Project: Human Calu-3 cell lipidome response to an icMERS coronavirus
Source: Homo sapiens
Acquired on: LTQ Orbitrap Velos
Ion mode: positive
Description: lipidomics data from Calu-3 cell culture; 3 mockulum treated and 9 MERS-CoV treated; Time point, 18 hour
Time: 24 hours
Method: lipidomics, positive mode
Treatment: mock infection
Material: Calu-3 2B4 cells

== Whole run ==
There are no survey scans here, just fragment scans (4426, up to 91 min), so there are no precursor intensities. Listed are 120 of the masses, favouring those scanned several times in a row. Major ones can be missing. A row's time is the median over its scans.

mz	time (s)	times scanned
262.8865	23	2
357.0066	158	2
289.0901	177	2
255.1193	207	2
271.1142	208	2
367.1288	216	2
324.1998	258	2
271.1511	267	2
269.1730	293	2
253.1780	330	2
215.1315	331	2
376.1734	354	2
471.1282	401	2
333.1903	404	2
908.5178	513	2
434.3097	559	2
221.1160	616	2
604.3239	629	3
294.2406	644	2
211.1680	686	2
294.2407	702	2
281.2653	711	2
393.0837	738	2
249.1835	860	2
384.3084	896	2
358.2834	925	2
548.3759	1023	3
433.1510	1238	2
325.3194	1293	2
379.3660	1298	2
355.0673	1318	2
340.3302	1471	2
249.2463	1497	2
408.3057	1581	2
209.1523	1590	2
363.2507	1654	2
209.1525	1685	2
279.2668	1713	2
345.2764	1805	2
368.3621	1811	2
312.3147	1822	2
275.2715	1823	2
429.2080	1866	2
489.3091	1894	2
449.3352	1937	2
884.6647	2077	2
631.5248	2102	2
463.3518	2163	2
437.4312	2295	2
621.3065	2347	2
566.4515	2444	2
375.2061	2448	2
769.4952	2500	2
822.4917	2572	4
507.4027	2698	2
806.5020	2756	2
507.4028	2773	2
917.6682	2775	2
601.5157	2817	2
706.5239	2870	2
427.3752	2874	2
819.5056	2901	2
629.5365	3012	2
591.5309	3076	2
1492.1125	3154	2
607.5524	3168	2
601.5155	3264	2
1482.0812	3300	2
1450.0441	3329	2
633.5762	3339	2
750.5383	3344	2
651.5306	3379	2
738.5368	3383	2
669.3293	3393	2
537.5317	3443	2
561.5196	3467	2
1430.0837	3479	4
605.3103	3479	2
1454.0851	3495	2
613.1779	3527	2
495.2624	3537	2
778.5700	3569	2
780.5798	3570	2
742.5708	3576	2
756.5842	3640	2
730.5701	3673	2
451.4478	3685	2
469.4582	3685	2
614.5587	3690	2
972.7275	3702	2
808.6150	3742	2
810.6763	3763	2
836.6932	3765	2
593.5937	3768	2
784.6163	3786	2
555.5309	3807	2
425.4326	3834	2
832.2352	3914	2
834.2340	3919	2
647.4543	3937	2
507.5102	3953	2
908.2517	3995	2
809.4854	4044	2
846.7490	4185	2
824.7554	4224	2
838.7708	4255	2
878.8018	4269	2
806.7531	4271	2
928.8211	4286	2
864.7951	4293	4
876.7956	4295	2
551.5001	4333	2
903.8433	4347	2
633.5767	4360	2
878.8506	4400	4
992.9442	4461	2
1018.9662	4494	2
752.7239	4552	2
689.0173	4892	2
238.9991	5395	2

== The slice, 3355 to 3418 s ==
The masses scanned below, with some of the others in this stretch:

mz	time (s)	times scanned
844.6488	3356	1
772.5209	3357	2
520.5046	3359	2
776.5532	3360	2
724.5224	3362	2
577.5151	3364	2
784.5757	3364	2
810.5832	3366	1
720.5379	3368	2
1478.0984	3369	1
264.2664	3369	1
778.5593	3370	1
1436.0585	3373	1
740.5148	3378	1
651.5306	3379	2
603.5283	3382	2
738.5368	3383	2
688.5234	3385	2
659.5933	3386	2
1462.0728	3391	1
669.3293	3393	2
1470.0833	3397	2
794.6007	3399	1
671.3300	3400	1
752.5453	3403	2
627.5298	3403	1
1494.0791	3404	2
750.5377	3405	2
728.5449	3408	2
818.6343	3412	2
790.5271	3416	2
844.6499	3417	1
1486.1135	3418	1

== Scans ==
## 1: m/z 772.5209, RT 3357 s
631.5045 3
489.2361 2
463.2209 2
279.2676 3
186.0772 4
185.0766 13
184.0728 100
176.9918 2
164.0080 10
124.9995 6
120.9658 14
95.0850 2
Ion formula probably C43H76NNaO7P+. Class: Glycerophospholipids. A better scan would help confirm this.
Fragment ions: 164.0080 = C2H8NNaO4P+

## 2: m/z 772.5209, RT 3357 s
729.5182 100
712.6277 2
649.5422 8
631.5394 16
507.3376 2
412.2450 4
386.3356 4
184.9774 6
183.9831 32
A weak lead: PE O-38:6, C43H76NO7P, [M+Na]+. A better scan would help confirm this.
Fragment ions: 729.5182 = C42H75NaO6P+ (loss of HNCO)

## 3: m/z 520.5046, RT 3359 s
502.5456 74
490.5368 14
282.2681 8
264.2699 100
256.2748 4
Ion formula probably C34H66NO2+. A better scan would help confirm this.

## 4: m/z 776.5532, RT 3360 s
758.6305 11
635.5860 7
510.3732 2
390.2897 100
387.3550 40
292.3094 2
The ion is C45H79NO7P+. Class: Glycerophospholipids. A better scan would help confirm this.

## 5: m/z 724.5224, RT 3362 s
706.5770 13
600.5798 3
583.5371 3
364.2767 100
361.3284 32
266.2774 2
Probably PE 36:3, C41H76NO8P, as [M+H-H2O]+. A better scan would help confirm this.

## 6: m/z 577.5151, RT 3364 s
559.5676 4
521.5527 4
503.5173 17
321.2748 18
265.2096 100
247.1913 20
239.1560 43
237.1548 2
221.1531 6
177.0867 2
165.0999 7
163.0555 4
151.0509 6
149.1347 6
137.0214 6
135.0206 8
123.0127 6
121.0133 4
Ion formula probably C37H69O4+. A better scan would help confirm this.

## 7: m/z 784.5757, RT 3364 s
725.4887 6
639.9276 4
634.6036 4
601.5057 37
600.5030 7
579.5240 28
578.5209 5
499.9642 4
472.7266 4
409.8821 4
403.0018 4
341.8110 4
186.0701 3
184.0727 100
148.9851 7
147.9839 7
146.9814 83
Ion formula probably C42H84NNaO8P+. Class: Glycerophospholipids.
Fragment ions: 146.9814 = C2H5NaO4P+

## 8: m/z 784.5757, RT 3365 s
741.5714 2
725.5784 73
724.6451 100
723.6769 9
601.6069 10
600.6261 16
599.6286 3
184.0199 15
Ion formula probably C44H83NO8P+. A better scan would help confirm this.

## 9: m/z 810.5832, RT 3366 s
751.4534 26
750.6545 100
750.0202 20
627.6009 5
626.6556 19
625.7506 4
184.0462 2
Ion formula probably C44H84NNaO8P+. What was isolated is the M+2 isotope of that ion.

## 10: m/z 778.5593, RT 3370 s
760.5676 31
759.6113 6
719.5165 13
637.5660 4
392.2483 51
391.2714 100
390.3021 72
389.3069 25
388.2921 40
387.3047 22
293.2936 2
Ion formula probably C45H79NO7P+. What was isolated is the M+2 isotope of that ion.

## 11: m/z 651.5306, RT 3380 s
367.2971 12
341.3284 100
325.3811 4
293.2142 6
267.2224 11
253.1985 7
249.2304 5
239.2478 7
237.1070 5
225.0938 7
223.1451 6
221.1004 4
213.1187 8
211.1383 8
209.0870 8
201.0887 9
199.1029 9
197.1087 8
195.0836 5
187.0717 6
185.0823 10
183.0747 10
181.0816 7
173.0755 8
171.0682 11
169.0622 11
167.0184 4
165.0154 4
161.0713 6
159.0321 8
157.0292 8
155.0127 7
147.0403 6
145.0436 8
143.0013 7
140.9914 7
The ion is C43H71O4+. A better scan would help confirm this. Much of the strong signal is not assigned to this ion.

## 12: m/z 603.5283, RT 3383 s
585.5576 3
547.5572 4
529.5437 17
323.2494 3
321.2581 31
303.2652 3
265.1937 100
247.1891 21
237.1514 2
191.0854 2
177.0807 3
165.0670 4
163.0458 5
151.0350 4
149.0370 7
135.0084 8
C39H71O4+; most likely C39H72O5 as [M+H-H2O]+. No structure assigned. Class: Glycerolipids. A better scan would help confirm this.
Fragment ions: 247.1891 = C13H27O4+; 265.1937 = C20H25+; 321.2581 = C24H33+

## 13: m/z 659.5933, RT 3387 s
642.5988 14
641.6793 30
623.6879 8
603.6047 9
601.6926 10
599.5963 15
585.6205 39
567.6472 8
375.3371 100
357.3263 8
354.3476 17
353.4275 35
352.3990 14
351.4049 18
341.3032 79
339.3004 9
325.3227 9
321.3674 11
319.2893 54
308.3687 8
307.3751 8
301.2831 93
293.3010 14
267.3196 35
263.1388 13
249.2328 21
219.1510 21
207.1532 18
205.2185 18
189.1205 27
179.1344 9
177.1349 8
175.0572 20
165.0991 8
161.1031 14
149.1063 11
Ion formula probably C43H79O4+.

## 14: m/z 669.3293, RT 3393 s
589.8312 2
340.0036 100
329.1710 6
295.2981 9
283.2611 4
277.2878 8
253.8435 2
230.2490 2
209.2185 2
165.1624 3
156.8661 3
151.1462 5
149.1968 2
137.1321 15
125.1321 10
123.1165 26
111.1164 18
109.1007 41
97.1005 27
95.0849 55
Small ions: 137.1321 C10H17+, 125.1321 C9H17+, 123.1165 C9H15+, 111.1164 C8H15+, 109.1007 C8H13+, 97.1005 C7H13+, 95.0849 C7H11+.

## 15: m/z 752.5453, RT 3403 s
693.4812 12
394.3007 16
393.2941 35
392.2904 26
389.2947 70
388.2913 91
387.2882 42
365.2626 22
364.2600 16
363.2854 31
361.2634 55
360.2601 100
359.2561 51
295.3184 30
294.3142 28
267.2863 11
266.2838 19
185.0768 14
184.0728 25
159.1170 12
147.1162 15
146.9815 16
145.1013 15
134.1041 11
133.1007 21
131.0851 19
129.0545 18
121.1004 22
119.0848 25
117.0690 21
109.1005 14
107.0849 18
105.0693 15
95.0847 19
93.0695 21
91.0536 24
Ion formula probably C43H77NO7P+. What was isolated is the M+2 isotope of that ion.

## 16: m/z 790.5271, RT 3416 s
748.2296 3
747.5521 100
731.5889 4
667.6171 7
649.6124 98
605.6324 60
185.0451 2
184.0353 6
Ion formula probably C43H78NNaO8P+. A better scan would help confirm this. Much of the strong signal is not assigned to this ion.

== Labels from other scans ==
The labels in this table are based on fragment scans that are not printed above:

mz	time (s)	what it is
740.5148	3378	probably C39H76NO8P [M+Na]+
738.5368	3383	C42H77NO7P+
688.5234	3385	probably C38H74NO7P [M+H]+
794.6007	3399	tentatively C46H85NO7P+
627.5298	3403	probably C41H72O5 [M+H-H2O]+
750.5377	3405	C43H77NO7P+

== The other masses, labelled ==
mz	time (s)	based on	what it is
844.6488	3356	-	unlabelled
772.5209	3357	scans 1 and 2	tentatively PE O-38:6, C43H76NO7P [M+Na]+
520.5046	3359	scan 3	tentatively C34H66NO2+
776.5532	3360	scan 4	probably C45H79NO7P+
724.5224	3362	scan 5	likely PE 36:3, C41H76NO8P [M+H-H2O]+
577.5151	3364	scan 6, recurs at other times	tentatively C37H69O4+ (perhaps background, or a peak's tail)
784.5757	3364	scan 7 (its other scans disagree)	tentatively C42H84NNaO8P+
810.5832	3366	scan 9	perhaps an isotope peak of C44H84NNaO8P+
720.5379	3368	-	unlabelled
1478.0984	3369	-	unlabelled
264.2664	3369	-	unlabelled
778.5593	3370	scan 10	perhaps an isotope peak of C45H79NO7P+
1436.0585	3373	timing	probably [2M+H]+ of the molecule that gives 740.5148 (C39H76NO8P)
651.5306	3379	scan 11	probably C43H71O4+ (the spectrum may be mixed)
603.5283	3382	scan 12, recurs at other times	probably C39H72O5 [M+H-H2O]+ (perhaps background, or a peak's tail)
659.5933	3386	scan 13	tentatively C43H79O4+
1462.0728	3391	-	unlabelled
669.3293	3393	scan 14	unlabelled
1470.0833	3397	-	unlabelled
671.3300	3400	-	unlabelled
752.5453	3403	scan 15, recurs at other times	perhaps an isotope peak of C43H77NO7P+ (perhaps background, or a peak's tail)
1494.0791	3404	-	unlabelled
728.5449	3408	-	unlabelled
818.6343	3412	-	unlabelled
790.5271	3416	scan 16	tentatively C43H78NNaO8P+ (the spectrum may be mixed)
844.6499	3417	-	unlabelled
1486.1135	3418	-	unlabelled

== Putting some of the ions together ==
- At 3378 s, 2 masses probably come from one molecule, C39H76NO8P: 740.5148 [M+Na]+ and 1436.0585 [2M+H]+.